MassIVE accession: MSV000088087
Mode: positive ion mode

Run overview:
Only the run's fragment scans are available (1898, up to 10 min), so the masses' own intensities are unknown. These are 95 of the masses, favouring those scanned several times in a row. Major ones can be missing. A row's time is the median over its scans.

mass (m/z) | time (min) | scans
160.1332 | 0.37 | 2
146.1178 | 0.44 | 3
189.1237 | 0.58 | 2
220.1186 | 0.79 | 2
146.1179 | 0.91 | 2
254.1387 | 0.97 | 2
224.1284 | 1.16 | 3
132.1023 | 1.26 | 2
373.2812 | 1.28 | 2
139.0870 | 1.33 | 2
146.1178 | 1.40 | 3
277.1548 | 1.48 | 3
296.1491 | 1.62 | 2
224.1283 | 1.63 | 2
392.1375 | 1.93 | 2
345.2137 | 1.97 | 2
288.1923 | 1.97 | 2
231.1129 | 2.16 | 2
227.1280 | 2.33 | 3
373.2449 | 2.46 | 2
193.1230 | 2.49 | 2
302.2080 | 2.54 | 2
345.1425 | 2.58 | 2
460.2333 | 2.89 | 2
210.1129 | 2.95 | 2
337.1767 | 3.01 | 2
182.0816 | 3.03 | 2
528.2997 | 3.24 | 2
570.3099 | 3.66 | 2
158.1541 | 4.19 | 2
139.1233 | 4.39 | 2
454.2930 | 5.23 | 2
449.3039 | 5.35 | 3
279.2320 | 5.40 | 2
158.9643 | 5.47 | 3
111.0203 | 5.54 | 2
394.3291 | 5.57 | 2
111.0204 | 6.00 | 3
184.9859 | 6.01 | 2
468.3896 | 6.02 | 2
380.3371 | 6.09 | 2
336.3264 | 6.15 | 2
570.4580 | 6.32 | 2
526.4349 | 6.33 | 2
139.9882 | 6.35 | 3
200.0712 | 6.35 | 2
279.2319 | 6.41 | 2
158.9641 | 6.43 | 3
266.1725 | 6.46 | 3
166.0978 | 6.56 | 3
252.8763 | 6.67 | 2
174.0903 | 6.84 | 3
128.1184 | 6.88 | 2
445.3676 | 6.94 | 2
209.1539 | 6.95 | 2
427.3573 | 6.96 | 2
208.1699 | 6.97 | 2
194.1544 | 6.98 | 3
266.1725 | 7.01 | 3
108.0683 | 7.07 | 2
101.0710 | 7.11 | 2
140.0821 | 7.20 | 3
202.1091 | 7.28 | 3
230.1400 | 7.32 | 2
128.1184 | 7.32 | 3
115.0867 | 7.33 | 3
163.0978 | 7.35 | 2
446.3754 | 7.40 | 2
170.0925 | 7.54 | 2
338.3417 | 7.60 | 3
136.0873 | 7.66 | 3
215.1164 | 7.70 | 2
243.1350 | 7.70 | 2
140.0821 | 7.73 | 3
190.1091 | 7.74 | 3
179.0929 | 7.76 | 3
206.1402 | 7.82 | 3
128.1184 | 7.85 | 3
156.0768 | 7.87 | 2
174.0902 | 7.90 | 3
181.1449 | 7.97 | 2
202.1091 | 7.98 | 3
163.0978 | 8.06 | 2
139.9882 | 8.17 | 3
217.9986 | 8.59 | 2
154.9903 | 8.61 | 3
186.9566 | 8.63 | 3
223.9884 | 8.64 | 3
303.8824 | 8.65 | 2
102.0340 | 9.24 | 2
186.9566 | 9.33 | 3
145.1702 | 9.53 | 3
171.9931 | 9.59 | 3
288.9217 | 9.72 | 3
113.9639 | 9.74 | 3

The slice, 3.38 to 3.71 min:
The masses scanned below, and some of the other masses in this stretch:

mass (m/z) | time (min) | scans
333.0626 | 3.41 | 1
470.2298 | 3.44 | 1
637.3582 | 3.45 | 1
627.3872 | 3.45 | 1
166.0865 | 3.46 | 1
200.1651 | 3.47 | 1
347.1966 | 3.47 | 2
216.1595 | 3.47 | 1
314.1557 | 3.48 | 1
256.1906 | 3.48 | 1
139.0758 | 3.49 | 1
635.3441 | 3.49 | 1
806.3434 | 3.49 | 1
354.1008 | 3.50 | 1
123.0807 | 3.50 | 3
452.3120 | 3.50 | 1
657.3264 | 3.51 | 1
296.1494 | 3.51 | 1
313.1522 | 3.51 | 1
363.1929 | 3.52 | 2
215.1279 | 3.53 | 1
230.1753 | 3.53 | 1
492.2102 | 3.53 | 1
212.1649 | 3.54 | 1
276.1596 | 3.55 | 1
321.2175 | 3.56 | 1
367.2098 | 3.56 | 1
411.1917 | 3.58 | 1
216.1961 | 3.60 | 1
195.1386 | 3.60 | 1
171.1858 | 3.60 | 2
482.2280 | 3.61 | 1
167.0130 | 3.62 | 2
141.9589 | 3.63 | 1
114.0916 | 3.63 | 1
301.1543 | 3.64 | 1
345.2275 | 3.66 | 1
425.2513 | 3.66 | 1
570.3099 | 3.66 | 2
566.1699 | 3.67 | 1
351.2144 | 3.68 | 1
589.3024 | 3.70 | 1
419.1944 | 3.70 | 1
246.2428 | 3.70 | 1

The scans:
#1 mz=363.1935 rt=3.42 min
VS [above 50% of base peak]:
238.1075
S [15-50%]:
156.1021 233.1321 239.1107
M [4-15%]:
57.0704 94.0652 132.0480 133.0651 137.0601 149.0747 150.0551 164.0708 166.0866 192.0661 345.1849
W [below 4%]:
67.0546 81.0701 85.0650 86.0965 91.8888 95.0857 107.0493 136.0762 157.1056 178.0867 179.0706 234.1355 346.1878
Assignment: By mass alone: 166.0866 C9H12NO2+, 156.1021 C8H14NO2+, 137.0601 C8H9O2+, 94.0652 C6H8N+, 57.0704 C4H9+.

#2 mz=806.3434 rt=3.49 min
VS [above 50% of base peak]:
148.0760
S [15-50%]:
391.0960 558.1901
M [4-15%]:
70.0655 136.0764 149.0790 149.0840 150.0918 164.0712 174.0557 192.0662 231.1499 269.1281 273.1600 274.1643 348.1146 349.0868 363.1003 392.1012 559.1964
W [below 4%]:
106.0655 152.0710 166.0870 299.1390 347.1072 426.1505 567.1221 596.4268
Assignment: By mass alone: 150.0918 C9H12NO+, 136.0764 C8H10NO+, 70.0655 C4H8N+.

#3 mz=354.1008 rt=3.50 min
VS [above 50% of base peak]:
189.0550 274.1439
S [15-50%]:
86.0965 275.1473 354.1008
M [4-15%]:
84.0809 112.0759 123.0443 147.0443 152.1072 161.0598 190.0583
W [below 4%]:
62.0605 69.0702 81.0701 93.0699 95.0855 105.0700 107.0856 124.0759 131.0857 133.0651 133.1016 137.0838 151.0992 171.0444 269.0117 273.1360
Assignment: Likely formula C16H19NO6S ([M+H]+, ion C16H20NO6S+).
Chance of each structure for C16H19NO6S [M+H]+: 0.08 O=C(C=CC=Cc1ccc(O)c(OS(=O)(=O)O)c1)N1CCCCC1 (in silico) | 0.07 O=C(C=CC=Cc1ccc(OS(=O)(=O)O)c(O)c1)N1CCCCC1 (in silico) | 0.85 none of these
Annotated peaks: m/z 84.0809 C5H10N+ | m/z 86.0965 C5H12N+ | m/z 112.0759 C6H10NO+ | m/z 123.0443 C7H7O2+ | m/z 147.0443 C9H7O2+ | m/z 152.1072 C9H14NO+ | m/z 161.0598 C10H9O2+ | m/z 189.0550 C11H9O3+ | m/z 274.1439 C16H20NO3+ loss of SO3 | m/z 354.1008 C16H20NO6S+ (precursor)

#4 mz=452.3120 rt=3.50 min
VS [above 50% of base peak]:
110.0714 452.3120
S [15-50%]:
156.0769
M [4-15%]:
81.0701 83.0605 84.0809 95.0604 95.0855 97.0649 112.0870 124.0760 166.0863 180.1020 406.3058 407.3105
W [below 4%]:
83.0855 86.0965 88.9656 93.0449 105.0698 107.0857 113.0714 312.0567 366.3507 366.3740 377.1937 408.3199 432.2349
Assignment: Likely formula C24H41N3O5 ([M+H]+, ion C24H42N3O5+). Likely class: Carboxylic acids and derivatives.
Chance of each structure for C24H41N3O5 [M+H]+: 0.12 O=C(O)CCCCCCCCCCCCCCCCC(=O)NC(Cc1cnc[nH]1)C(=O)O (in silico) | 0.04 O=C(CCCCCCCC1OC1CCCCCCCCO)NC(Cc1cnc[nH]1)C(=O)O (in silico) | 0.84 none of these
Annotated peaks: m/z 81.0701 C6H9+ | m/z 83.0605 C4H7N2+ | m/z 84.0809 C5H10N+ | m/z 93.0449 C5H5N2+ | m/z 95.0604 C5H7N2+ | m/z 95.0855 C7H11+ | m/z 97.0649 C6H9O+ | m/z 110.0714 C5H8N3+ | m/z 112.0870 C5H10N3+ | m/z 124.0760 C7H10NO+ | m/z 156.0769 C6H10N3O2+ | m/z 166.0863 C9H12NO2+ | m/z 180.1020 C10H14NO2+ | m/z 406.3058 C23H40N3O3+ loss of CH2O2 | m/z 452.3120 C24H42N3O5+ (precursor)

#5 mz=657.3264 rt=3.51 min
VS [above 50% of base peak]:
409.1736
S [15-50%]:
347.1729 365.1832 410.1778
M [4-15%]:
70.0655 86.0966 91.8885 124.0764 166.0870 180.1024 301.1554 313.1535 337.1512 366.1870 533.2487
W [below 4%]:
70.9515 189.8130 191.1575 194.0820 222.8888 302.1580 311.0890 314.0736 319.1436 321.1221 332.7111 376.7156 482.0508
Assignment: By mass alone: 166.0870 C9H12NO2+, 86.0966 C5H12N+.

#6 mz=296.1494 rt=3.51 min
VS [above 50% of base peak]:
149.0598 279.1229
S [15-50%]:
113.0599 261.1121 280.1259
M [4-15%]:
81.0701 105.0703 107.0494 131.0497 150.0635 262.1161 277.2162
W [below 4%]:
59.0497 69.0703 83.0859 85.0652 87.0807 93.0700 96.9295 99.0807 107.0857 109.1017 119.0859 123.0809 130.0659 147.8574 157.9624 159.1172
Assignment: Likely formula C15H18O5 ([M+NH4]+, ion C15H22NO5+).
Chance of each structure for C15H18O5 [M+NH4]+: 0.12 CC(CC(=O)CC(C)c1ccc(C(=O)O)cc1)C(=O)O (in silico) | 0.88 none of these
Annotated peaks: m/z 81.0701 C6H9+ | m/z 105.0703 C8H9+ | m/z 107.0494 C7H7O+ | m/z 113.0599 C6H9O2+ | m/z 131.0497 C9H7O+ | m/z 149.0598 C9H9O2+ | m/z 261.1121 C15H17O4+ loss of H2O + NH3 | m/z 279.1229 C15H19O5+ loss of NH3

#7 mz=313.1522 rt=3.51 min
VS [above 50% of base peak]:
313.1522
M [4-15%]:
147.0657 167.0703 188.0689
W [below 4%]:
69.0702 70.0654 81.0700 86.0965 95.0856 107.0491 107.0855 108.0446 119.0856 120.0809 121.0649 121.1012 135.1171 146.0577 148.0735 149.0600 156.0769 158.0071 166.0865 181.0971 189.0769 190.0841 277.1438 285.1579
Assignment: Best ion formula, uncertain: C16H22N2NaO3+.
Chance of each structure for C16H22N2O3 [M+Na]+: 0.21 COc1ccc(CC2CNC(=O)N2)cc1OC1CCCC1 | 0.79 none of these
Annotated peaks: m/z 69.0702 C5H9+ | m/z 70.0654 C4H8N+ | m/z 81.0700 C6H9+ | m/z 86.0965 C5H12N+ | m/z 95.0856 C7H11+ | m/z 107.0491 C7H7O+ | m/z 107.0855 C8H11+ | m/z 108.0446 C6H6NO+ | m/z 119.0856 C9H11+ | m/z 120.0809 C8H10N+ | m/z 121.0649 C8H9O+ | m/z 121.1012 C9H13+ | m/z 135.1171 C10H15+ | m/z 146.0577 C7H9NNaO+ | m/z 148.0735 C7H11NNaO+ | m/z 149.0600 C9H9O2+ | m/z 166.0865 C9H12NO2+ | m/z 167.0703 C9H11O3+ | m/z 181.0971 C9H13N2O2+ | m/z 188.0689 C9H11NNaO2+ | m/z 189.0769 C9H12NNaO2+• | m/z 190.0841 C9H13NNaO2+ | m/z 285.1579 C15H22N2NaO2+ loss of CO | m/z 313.1522 C16H22N2NaO3+ (precursor)

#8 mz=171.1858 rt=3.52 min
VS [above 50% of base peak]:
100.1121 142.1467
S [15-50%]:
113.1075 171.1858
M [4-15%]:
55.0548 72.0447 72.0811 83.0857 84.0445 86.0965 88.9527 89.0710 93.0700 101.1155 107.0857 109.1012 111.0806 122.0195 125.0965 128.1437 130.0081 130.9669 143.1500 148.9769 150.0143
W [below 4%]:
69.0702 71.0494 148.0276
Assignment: Likely formula C10H22N2 ([M+H]+, ion C10H23N2+).
Chance of each structure for C10H22N2 [M+H]+: 0.15 N,N,N',N'-tetraethylethene-1,2-diamine, CCN(C=CN(CC)CC)CC | 0.85 none of these
Annotated peaks: m/z 55.0548 C4H7+ | m/z 72.0811 C4H10N+ loss of C6H13N | m/z 83.0857 C6H11+ loss of C4H12N2 | m/z 86.0965 C5H12N+ loss of C5H11N | m/z 93.0700 C7H9+ | m/z 100.1121 C6H14N+ loss of C4H9N | m/z 113.1075 C6H13N2+ loss of C4H10 | m/z 128.1437 C8H18N+ loss of C2H5N | m/z 171.1858 C10H23N2+ (precursor)

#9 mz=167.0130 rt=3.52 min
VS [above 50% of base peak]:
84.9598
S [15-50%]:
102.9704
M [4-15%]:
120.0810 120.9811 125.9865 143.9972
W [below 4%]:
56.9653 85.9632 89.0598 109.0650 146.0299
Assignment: Likely inorganic or metal-containing ion.

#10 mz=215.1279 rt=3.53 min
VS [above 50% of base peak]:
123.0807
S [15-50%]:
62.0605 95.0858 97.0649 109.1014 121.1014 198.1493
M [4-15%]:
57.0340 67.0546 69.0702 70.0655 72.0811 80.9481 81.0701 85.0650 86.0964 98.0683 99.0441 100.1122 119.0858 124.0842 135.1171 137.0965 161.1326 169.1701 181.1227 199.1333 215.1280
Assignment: Likely formula C11H18O4 ([M+H]+, ion C11H19O4+). This scan alone may not settle the call.
Annotated peaks: m/z 57.0340 C3H5O+ | m/z 67.0546 C5H7+ | m/z 69.0702 C5H9+ | m/z 81.0701 C6H9+ | m/z 85.0650 C5H9O+ | m/z 95.0858 C7H11+ | m/z 97.0649 C6H9O+ | m/z 99.0441 C5H7O2+ | m/z 109.1014 C8H13+ | m/z 119.0858 C9H11+ | m/z 121.1014 C9H13+ loss of C2H6O4 | m/z 123.0807 C8H11O+ loss of C3H8O3 | m/z 135.1171 C10H15+ loss of CH4O4 | m/z 137.0965 C9H13O+ loss of C2H6O3 | m/z 215.1280 C11H19O4+ (precursor)

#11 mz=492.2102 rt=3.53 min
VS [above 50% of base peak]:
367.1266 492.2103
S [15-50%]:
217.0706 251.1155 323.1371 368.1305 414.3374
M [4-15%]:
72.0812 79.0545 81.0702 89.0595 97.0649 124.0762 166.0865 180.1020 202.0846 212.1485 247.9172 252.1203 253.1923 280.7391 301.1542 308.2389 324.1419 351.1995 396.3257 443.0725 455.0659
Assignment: Best ion formula, uncertain: C25H31N3NaO6+.
Annotated peaks: m/z 72.0812 C4H10N+ | m/z 79.0545 C6H7+ | m/z 81.0702 C6H9+ | m/z 97.0649 C6H9O+ | m/z 124.0762 C7H10NO+ | m/z 166.0865 C9H12NO2+ | m/z 180.1020 C10H14NO2+ | m/z 202.0846 C10H13NNaO2+ | m/z 217.0706 C9H13O6+ | m/z 251.1155 C14H16N2NaO+ | m/z 301.1542 C17H21N2O3+ | m/z 323.1371 C17H20N2NaO3+ | m/z 367.1266 C18H20N2NaO5+ | m/z 492.2103 C25H31N3NaO6+ (precursor)

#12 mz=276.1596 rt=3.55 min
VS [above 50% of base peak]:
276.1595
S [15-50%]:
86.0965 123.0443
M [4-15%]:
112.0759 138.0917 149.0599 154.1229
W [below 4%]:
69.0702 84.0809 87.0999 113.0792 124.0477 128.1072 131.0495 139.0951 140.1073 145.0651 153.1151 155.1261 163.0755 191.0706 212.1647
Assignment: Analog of Piperanine (O=C(C=CCCc1ccc2c(c1)OCO2)N1CCCCC1); mass difference -12.0000, -C. Formula C16H21NO3, [M+H]+. The link is tentative.
Annotated peaks: m/z 69.0702 C5H9+ | m/z 84.0809 C5H10N+ | m/z 86.0965 C5H12N+ | m/z 112.0759 C6H10NO+ | m/z 123.0443 C7H7O2+ | m/z 128.1072 C7H14NO+ | m/z 131.0495 C9H7O+ | m/z 138.0917 C8H12NO+ | m/z 140.1073 C8H14NO+ | m/z 145.0651 C10H9O+ | m/z 149.0599 C9H9O2+ | m/z 154.1229 C9H16NO+ | m/z 163.0755 C10H11O2+ | m/z 191.0706 C11H11O3+ loss of C5H11N | m/z 276.1595 C16H22NO3+ (precursor)

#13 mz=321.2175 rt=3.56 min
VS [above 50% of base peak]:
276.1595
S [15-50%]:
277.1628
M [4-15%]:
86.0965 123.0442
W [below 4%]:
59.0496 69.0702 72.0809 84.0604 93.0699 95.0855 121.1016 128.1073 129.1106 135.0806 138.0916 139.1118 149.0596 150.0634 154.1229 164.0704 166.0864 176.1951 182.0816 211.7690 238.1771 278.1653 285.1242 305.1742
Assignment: Best ion formula, uncertain: C18H29N2O3+.
Annotated peaks: m/z 86.0965 C5H12N+ | m/z 123.0442 C7H7O2+ | m/z 276.1595 C16H22NO3+ loss of C2H7N

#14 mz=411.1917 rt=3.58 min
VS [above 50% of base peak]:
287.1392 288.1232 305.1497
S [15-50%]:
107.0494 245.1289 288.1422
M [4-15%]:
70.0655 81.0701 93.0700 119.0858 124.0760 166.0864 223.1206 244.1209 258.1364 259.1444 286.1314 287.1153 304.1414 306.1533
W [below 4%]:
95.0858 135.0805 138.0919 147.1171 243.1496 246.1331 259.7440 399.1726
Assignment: Formula candidates: C23H27N2O5+ 0.87. The first would be C23H26N2O5 as [M+H]+. Under C23H27N2O5+: fragment formulas: 305.1497 C16H21N2O4+, 288.1232 C16H18NO4+, 287.1392 C16H19N2O3+, 259.1444 C15H19N2O2+, 245.1289 C14H17N2O2+, 166.0864 C9H12NO2+, 124.0760 C7H10NO+, 119.0858 C9H11+, 107.0494 C7H7O+, 93.0700 C7H9+, 81.0701 C6H9+, 70.0655 C4H8N+.

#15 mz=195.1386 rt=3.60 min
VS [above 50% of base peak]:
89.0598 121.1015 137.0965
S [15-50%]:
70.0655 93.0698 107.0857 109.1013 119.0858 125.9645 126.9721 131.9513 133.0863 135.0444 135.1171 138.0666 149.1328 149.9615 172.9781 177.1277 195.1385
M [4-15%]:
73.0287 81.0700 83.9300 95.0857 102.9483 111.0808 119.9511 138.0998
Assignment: Losses from the precursor: H2O to 177.1277, CH2O2 to 149.1328, C2H4O2 to 135.1171. By mass alone: 149.1328 C11H17+, 138.0666 C6H8N3O+, 137.0965 C9H13O+, 135.1171 C10H15+, 121.1015 C9H13+, 119.0858 C9H11+, 111.0808 C7H11O+, 109.1013 C8H13+, 107.0857 C8H11+, 95.0857 C7H11+, 93.0698 C7H9+, 89.0598 C4H9O2+, 81.0700 C6H9+, 73.0287 C3H5O2+.

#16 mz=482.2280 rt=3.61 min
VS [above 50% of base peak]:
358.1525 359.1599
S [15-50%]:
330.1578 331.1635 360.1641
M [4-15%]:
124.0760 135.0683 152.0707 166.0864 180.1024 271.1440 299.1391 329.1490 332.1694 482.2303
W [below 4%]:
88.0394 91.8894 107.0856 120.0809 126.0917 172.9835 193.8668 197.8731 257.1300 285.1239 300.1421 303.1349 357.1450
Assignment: Likely formula C26H31N3O6 ([M+H]+, ion C26H32N3O6+). Likely class: Tetrapyrroles and derivatives.
Annotated peaks: m/z 124.0760 C7H10NO+ | m/z 152.0707 C8H10NO2+ | m/z 166.0864 C9H12NO2+ | m/z 180.1024 C10H14NO2+ | m/z 271.1440 C16H19N2O2+ | m/z 299.1391 C17H19N2O3+ | m/z 329.1490 C18H21N2O4+ | m/z 330.1578 C18H22N2O4+• | m/z 358.1525 C19H22N2O5+• | m/z 359.1599 C19H23N2O5+ | m/z 482.2303 C26H32N3O6+ (precursor)

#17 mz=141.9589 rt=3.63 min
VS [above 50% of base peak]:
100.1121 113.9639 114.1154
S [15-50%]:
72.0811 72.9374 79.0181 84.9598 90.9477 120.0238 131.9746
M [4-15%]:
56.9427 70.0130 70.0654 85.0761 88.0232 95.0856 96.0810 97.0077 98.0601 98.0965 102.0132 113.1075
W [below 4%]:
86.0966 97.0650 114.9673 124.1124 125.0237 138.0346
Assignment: Reads as iron adduct ion (FeC3H4NO2+). This scan alone may not settle the call.

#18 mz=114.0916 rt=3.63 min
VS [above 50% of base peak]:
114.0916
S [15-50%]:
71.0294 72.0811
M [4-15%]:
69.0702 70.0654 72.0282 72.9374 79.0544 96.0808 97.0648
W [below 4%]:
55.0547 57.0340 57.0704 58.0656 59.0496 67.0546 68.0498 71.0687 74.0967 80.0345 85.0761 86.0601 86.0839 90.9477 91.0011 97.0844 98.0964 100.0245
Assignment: Likely formula C6H11NO ([M+H]+, ion C6H12NO+).
Chance of each structure for C6H11NO [M+H]+: 0.08 3-iminohexan-2-one, CCCC(=N)C(C)=O | 0.05 2-Acetylpyrrolidine, CC(=O)C1CCCN1 | 0.03 5-iminohexan-2-one, CC(=N)CCC(C)=O | 0.84 none of these
Annotated peaks: m/z 55.0547 C4H7+ loss of C2H5NO | m/z 57.0340 C3H5O+ loss of C3H7N | m/z 57.0704 C4H9+ loss of C2H3NO | m/z 58.0656 C3H8N+ loss of C3H4O | m/z 59.0496 C3H7O+ loss of C3H5N | m/z 68.0498 C4H6N+ loss of C2H6O | m/z 69.0702 C5H9+ loss of CH3NO | m/z 70.0654 C4H8N+ loss of C2H4O | m/z 72.0811 C4H10N+ loss of C2H2O | m/z 79.0544 C6H7+ loss of H2O + NH3 | m/z 86.0601 C4H8NO+ loss of C2H4 | m/z 96.0808 C6H10N+ loss of H2O | m/z 97.0648 C6H9O+ loss of NH3 | m/z 114.0916 C6H12NO+ (precursor)

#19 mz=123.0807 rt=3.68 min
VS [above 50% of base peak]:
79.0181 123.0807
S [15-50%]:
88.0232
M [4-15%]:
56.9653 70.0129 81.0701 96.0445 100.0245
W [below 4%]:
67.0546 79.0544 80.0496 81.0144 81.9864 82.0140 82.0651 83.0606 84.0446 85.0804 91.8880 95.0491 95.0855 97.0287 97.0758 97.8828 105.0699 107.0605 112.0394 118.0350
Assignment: Likely formula C8H10O ([M+H]+, ion C8H11O+).

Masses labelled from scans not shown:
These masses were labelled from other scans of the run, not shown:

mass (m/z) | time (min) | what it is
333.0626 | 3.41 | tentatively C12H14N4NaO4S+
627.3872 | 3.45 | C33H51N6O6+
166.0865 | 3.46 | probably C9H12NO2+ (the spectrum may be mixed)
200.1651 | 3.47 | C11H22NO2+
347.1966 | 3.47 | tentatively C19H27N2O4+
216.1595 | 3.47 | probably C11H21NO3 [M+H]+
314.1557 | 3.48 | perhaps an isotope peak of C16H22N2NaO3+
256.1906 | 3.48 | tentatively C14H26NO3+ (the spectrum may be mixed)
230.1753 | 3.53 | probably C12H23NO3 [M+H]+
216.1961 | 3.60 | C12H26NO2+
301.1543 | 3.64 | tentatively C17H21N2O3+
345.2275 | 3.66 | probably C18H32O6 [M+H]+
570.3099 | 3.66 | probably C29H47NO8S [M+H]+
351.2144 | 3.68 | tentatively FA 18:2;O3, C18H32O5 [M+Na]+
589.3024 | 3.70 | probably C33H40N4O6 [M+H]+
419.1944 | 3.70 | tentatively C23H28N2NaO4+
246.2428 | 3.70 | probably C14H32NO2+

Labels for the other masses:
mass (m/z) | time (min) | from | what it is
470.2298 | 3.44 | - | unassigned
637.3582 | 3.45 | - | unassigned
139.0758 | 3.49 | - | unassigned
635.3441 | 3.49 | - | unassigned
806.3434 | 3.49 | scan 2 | unassigned
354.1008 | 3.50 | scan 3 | probably C16H19NO6S [M+H]+
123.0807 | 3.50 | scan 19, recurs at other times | probably C8H10O [M+H]+ (perhaps background, or a peak's tail)
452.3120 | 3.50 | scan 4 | probably C24H41N3O5 [M+H]+
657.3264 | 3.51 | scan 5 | unassigned
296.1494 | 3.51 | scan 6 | probably C15H18O5 [M+NH4]+
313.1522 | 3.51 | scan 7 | tentatively C16H22N2NaO3+
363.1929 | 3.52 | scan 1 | unassigned
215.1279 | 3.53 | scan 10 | probably C11H18O4 [M+H]+
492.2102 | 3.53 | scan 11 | tentatively C25H31N3NaO6+
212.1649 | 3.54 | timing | probably [M+H-H2O]+ of the molecule that gives 230.1753 (C12H23NO3)
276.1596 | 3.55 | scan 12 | probably C16H21NO3 [M+H]+
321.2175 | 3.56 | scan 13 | tentatively C18H29N2O3+
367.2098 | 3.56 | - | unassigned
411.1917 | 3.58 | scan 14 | unassigned
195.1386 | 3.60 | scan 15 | unassigned
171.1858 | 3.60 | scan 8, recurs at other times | probably C10H22N2 [M+H]+ (perhaps background, or a peak's tail)
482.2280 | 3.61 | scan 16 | probably C26H31N3O6 [M+H]+
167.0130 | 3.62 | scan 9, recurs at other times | probably an inorganic or metal-containing ion (perhaps background, or a peak's tail)
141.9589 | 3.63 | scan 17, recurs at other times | probably an iron adduct ion (perhaps background, or a peak's tail)
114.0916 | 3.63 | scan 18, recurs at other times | probably C6H11NO [M+H]+ (perhaps background, or a peak's tail)
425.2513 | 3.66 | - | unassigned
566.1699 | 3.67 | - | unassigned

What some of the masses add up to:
- At 3.53 min, 2 masses probably come from one molecule, C12H23NO3: 230.1753 [M+H]+ and 212.1649 [M+H-H2O]+.